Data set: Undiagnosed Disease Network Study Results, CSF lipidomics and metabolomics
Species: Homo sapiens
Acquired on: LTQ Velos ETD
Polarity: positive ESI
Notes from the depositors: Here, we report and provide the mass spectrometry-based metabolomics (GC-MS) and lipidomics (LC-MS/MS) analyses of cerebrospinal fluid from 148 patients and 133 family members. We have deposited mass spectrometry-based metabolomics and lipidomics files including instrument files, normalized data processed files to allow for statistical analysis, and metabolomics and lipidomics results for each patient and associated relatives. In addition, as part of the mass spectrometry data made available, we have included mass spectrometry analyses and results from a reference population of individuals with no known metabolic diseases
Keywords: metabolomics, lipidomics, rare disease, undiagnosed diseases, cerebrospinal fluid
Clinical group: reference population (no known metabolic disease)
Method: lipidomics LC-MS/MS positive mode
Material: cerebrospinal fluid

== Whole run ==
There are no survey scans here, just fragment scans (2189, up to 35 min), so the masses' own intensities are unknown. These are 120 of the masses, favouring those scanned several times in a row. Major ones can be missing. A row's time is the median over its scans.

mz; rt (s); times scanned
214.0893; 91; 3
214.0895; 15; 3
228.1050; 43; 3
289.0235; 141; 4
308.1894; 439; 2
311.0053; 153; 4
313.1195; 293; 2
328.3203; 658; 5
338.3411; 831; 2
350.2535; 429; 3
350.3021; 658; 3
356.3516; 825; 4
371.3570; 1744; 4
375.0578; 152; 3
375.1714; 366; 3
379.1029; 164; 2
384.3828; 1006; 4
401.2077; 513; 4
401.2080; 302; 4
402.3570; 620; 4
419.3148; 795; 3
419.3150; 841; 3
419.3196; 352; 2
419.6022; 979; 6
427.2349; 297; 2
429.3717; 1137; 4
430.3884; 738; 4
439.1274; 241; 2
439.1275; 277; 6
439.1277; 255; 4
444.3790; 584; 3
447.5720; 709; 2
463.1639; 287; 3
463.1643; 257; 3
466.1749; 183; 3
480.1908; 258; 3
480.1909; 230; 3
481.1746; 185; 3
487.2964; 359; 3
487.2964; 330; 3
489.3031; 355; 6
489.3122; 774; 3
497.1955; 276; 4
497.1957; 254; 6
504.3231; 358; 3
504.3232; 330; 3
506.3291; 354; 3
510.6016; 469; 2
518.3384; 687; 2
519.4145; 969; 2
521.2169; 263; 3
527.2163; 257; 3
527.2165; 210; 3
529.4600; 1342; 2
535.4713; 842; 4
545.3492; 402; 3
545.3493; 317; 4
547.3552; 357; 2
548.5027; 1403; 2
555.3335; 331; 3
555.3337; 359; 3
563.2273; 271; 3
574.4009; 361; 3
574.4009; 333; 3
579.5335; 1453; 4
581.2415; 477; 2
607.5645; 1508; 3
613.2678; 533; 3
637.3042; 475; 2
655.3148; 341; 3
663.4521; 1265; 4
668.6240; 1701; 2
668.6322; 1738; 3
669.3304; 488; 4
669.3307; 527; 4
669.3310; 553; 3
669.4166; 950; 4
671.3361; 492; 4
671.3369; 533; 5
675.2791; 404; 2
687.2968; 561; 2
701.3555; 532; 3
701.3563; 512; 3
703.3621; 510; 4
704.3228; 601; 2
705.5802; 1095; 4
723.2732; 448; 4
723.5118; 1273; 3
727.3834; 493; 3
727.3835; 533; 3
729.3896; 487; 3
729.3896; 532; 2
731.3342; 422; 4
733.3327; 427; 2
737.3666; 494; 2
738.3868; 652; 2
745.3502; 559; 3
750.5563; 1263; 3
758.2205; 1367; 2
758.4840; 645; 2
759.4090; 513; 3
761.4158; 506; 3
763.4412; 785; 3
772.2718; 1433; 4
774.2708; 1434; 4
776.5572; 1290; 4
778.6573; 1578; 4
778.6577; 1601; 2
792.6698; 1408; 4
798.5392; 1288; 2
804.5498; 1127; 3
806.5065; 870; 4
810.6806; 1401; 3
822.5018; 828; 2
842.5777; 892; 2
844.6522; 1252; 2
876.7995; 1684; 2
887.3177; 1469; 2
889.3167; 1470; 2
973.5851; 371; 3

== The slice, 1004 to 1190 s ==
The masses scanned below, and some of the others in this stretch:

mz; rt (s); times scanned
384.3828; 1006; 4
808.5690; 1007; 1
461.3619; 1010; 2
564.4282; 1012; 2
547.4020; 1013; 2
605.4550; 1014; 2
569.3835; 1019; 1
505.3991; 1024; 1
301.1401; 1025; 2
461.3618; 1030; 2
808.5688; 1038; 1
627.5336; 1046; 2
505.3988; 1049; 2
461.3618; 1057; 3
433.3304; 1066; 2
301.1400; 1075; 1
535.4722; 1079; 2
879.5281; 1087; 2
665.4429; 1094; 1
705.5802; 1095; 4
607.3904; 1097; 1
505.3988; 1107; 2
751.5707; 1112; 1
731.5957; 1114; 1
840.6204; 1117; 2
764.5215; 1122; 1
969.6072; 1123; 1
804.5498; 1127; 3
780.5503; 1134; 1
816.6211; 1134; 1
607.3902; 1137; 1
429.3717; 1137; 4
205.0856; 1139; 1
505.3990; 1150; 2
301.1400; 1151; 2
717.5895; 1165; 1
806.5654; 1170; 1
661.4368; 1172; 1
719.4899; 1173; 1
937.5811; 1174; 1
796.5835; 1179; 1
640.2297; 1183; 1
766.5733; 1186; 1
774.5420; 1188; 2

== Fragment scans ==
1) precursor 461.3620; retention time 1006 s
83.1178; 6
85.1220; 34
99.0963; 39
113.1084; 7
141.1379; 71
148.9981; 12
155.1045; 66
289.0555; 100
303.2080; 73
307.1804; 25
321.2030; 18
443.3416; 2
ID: The ion is C29H49O4+. A better scan would help confirm this. Much of the strong signal is not assigned to this ion.

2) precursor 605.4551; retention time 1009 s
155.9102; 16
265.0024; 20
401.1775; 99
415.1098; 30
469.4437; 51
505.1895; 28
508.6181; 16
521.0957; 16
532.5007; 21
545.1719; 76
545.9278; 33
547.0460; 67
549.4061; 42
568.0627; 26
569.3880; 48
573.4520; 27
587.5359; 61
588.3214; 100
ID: Ion formula probably C40H61O4+. A better scan would help confirm this.

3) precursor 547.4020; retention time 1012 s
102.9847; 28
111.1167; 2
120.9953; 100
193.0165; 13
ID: Ion formula probably C30H59O6S+. Confidence 0.88.
Peak formulas, by exact mass: 102.9847: C3H3O2S+; 120.9953: C3H5O3S+; 193.0165: C6H9O5S+

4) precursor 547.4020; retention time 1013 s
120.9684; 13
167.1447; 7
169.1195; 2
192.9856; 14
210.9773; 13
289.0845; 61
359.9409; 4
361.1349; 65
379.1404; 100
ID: Ion formula probably C30H59O6S+. A better scan would help confirm this. Much of the strong signal is not assigned to this ion.

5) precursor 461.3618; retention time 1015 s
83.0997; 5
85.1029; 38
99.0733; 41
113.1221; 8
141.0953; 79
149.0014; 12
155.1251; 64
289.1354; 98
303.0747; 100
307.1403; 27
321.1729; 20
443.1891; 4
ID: Ion formula probably C29H49O4+. A better scan would help confirm this. Much of the strong signal is not assigned to this ion.

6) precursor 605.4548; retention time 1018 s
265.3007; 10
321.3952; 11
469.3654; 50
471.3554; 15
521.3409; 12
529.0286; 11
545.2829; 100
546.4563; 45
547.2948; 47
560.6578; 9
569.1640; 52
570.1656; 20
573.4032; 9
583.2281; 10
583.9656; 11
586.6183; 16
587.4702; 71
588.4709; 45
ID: Ion formula probably C40H61O4+.

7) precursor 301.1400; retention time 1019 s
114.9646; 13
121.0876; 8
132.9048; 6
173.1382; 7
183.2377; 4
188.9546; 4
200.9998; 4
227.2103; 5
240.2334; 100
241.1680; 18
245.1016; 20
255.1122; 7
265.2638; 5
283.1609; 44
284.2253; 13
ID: The ion is C16H22NaO4+. This ion alone may not settle the call.

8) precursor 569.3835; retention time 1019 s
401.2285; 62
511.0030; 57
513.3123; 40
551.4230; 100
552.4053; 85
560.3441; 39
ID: Ion formula probably C30H58NaO6S+. This ion alone may not settle the call.

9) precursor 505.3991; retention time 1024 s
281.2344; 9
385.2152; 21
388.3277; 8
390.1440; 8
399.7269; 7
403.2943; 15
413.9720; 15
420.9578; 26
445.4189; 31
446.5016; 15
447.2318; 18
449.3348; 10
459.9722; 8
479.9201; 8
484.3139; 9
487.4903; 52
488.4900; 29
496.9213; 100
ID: Ion formula probably C30H53N2O4+. A better scan would help confirm this. Much of the strong signal is not assigned to this ion.

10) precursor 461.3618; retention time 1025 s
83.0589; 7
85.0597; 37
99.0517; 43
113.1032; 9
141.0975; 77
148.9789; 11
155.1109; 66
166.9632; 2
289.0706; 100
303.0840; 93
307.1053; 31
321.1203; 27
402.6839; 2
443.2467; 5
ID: The ion is C29H49O4+. A better scan would help confirm this. Much of the strong signal is not assigned to this ion.

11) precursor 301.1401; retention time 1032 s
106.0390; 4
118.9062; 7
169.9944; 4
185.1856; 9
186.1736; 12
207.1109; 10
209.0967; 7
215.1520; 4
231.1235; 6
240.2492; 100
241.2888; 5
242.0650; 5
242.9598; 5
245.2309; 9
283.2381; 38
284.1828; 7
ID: The ion is C16H22NaO4+. This ion alone may not settle the call.

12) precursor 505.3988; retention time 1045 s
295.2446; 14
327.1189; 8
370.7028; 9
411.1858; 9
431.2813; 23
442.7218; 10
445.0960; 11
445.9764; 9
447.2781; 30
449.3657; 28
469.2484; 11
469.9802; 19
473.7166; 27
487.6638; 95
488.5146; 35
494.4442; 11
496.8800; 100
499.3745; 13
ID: Ion formula probably C30H53N2O4+. A better scan would help confirm this. Much of the strong signal is not assigned to this ion.

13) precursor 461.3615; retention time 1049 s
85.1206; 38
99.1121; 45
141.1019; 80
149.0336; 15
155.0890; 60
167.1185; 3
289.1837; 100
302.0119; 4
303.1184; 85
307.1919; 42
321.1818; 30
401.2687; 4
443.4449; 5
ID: The ion is C29H49O4+. A better scan would help confirm this. Much of the strong signal is not assigned to this ion.

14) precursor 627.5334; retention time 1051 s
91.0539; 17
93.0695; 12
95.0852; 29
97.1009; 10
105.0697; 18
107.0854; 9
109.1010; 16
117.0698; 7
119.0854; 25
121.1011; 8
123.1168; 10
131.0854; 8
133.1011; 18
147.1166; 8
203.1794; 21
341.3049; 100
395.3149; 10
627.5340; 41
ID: Ion formula probably C41H71O4+.
Peak formulas, by exact mass: 91.0539: C7H7+; 93.0695: C7H9+; 95.0852: C7H11+; 97.1009: C7H13+; 105.0697: C8H9+; 107.0854: C8H11+; 109.1010: C8H13+; 117.0698: C9H9+; 119.0854: C9H11+; 121.1011: C9H13+; 123.1168: C9H15+; 131.0854: C10H11+; 133.1011: C10H13+; 147.1166: C11H15+; 203.1794: C15H23+; 341.3049: C21H41O3+; 395.3149: C24H43O4+; 627.5340: precursor

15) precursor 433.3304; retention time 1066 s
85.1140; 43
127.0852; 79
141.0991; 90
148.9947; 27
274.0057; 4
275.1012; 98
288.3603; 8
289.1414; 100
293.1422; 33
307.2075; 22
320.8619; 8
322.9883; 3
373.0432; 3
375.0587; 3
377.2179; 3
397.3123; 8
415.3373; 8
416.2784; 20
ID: Ion formula probably C27H45O4+. A better scan would help confirm this. Much of the strong signal is not assigned to this ion.

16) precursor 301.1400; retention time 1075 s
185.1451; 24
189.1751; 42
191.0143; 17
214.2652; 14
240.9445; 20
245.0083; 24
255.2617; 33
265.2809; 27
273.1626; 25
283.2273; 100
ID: Ion formula probably C16H22NaO4+. A better scan would help confirm this.

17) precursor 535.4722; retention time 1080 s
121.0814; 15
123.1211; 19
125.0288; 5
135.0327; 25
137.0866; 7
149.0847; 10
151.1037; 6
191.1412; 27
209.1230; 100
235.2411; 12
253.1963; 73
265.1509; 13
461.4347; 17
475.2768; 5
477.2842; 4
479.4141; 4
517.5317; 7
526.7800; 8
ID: The ion is C34H63O4+. A better scan would help confirm this.

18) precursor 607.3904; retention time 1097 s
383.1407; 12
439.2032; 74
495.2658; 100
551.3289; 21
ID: Likely formula C38H55O4P ([M+H]+, ion C38H56O4P+). Confidence 0.88. Likely class: Organic phosphoric acids and derivatives.
Chance of each structure for C38H55O4P [M+H]+: CC(C)(C)c1ccc(OP(=O)(Oc2ccc(C(C)(C)C)cc2C(C)(C)C)Oc2ccc(C(C)(C)C)cc2C(C)(C)C)cc1 (in silico) (0.16); (2-tert-butylphenyl) bis(2,4-ditert-butylphenyl) phosphate, CC(C)(C)c1ccc(OP(=O)(Oc2ccccc2C(C)(C)C)Oc2ccc(C(C)(C)C)cc2C(C)(C)C)c(C(C)(C)C)c1 (0.04); none of these (0.80)
Peak formulas, by exact mass: 383.1407: C22H24O4P+; 439.2032: C26H32O4P+; 495.2658: C30H40O4P+; 551.3289: C34H48O4P+ (loss of C4H8)

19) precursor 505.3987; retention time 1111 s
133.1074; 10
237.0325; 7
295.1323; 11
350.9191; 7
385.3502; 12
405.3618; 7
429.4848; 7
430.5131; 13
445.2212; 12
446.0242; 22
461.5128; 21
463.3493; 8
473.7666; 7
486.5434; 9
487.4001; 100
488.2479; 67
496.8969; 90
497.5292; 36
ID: Ion formula probably C30H53N2O4+. A better scan would help confirm this. Much of the strong signal is not assigned to this ion.

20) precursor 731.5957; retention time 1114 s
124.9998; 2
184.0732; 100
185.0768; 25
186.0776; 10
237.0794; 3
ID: Probably SM 36:2;O2, C41H81N2O6P, as [M+H]+. What was isolated is the M+2 isotope of that ion. Confidence 0.84.

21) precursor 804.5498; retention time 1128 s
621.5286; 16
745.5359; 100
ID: Likely formula C44H80NO8P ([M+Na]+, ion C44H80NNaO8P+). Confidence 0.89. Likely class: Glycerophospholipids. A better scan would help confirm this.
Peak formulas, by exact mass: 745.5359: C42H77NNaO6P+•

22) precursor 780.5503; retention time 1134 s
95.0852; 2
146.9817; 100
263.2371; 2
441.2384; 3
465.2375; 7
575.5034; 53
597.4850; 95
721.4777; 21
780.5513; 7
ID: Likely formula C42H80NO8P ([M+Na]+, ion C42H80NNaO8P+). Confidence 0.83. Likely class: Glycerophospholipids.
Peak formulas, by exact mass: 146.9817: C2H5NaO4P+; 465.2375: C23H39NaO6P+; 575.5034: C37H67O4+; 721.4777: C39H71NaO8P+ (loss of C3H9N); 780.5513: precursor

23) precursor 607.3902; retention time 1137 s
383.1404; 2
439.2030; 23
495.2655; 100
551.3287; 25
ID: Likely formula C38H55O4P ([M+H]+, ion C38H56O4P+). Confidence 0.88. Likely class: Organic phosphoric acids and derivatives.
Chance of each structure for C38H55O4P [M+H]+: CC(C)(C)c1ccc(OP(=O)(Oc2ccc(C(C)(C)C)cc2C(C)(C)C)Oc2ccc(C(C)(C)C)cc2C(C)(C)C)cc1 (in silico) (0.16); (2-tert-butylphenyl) bis(2,4-ditert-butylphenyl) phosphate, CC(C)(C)c1ccc(OP(=O)(Oc2ccccc2C(C)(C)C)Oc2ccc(C(C)(C)C)cc2C(C)(C)C)c(C(C)(C)C)c1 (0.04); none of these (0.80)
Peak formulas, by exact mass: 439.2030: C26H32O4P+; 495.2655: C30H40O4P+; 551.3287: C34H48O4P+ (loss of C4H8)

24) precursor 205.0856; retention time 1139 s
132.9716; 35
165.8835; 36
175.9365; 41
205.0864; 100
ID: Ion formula probably C12H13O3+.

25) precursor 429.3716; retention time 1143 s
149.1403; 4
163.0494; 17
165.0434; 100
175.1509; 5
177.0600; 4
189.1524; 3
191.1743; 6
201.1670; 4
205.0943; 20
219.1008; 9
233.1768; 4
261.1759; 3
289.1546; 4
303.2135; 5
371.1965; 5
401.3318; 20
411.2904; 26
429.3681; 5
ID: The ion is C29H49O2+. A better scan would help confirm this. Much of the strong signal is not assigned to this ion.

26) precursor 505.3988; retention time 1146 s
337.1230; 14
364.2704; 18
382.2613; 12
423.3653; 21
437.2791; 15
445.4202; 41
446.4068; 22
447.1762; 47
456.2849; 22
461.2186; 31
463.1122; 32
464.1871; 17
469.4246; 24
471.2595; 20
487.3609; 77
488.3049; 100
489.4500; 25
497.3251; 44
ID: Ion formula probably C30H53N2O4+. A better scan would help confirm this.

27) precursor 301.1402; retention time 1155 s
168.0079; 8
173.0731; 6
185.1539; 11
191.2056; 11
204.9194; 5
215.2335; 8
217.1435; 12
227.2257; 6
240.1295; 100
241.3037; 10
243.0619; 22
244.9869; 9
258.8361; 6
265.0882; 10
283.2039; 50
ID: The ion is C16H22NaO4+. This ion alone may not settle the call.

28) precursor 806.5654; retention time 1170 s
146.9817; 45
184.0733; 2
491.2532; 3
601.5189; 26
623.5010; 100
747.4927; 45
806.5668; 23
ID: Ion formula probably C44H82NNaO8P+. Confidence 0.73. Likely class: Glycerophospholipids. A better scan would help confirm this.
Peak formulas, by exact mass: 146.9817: C2H5NaO4P+; 601.5189: C39H69O4+; 747.4927: C41H73NaO8P+ (loss of C3H9N); 806.5668: precursor

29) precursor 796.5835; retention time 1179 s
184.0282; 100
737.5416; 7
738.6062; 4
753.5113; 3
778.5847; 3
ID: Ion formula probably C45H83NO8P+. A better scan would help confirm this. Confidence 0.72.
Peak formulas, by exact mass: 184.0282: C8H9O3P+•

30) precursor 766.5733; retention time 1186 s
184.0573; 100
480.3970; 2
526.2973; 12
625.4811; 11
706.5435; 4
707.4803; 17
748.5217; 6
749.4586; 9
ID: Ion formula probably C44H81NO7P+. A better scan would help confirm this.

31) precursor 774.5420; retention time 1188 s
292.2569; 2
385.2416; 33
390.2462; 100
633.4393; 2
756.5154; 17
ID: The ion is C45H77NO7P+. Confidence 0.98. Likely class: Glycerophospholipids. A better scan would help confirm this.

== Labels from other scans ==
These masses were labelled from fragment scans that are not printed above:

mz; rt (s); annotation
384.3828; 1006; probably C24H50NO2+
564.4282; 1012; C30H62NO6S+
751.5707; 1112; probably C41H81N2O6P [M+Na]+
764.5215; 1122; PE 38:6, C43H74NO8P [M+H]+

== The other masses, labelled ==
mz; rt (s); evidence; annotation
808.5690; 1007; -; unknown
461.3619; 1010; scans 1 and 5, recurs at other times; probably C29H49O4+ (the spectrum may be mixed) (perhaps background, or a peak's tail)
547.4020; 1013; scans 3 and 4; tentatively C30H59O6S+
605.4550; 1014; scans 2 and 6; tentatively C40H61O4+
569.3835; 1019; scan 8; tentatively C30H58NaO6S+
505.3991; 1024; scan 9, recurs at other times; tentatively C30H53N2O4+ (the spectrum may be mixed) (perhaps background, or a peak's tail)
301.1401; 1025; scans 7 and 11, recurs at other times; probably C16H22NaO4+ (perhaps background, or a peak's tail)
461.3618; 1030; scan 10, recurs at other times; probably C29H49O4+ (the spectrum may be mixed) (perhaps background, or a peak's tail)
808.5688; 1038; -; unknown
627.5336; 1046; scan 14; tentatively C41H71O4+
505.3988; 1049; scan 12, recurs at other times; tentatively C30H53N2O4+ (the spectrum may be mixed) (perhaps background, or a peak's tail)
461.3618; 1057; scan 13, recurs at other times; probably C29H49O4+ (the spectrum may be mixed) (perhaps background, or a peak's tail)
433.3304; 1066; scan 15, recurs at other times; tentatively C27H45O4+ (the spectrum may be mixed) (perhaps background, or a peak's tail)
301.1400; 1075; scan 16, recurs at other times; tentatively C16H22NaO4+ (perhaps background, or a peak's tail)
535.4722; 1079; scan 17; probably C34H63O4+
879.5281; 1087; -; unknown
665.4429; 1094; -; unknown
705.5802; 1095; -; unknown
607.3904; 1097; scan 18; probably C38H55O4P [M+H]+
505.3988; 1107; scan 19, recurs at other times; tentatively C30H53N2O4+ (the spectrum may be mixed) (perhaps background, or a peak's tail)
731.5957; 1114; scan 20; perhaps an isotope peak of C41H82N2O6P+
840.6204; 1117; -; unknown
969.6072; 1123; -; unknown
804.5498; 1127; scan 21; probably C44H80NO8P [M+Na]+
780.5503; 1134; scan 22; probably C42H80NO8P [M+Na]+
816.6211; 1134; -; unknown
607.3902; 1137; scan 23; probably C38H55O4P [M+H]+
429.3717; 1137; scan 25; probably C29H49O2+ (the spectrum may be mixed)
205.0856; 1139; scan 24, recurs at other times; tentatively C12H13O3+ (perhaps background, or a peak's tail)
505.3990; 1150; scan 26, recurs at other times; tentatively C30H53N2O4+ (perhaps background, or a peak's tail)
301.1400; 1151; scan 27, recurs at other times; probably C16H22NaO4+ (perhaps background, or a peak's tail)
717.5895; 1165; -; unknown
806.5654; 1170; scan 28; tentatively C44H82NNaO8P+
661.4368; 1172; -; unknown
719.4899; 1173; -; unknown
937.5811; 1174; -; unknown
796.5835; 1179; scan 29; tentatively C45H83NO8P+
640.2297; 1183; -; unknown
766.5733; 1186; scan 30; tentatively C44H81NO7P+
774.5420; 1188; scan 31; probably C45H77NO7P+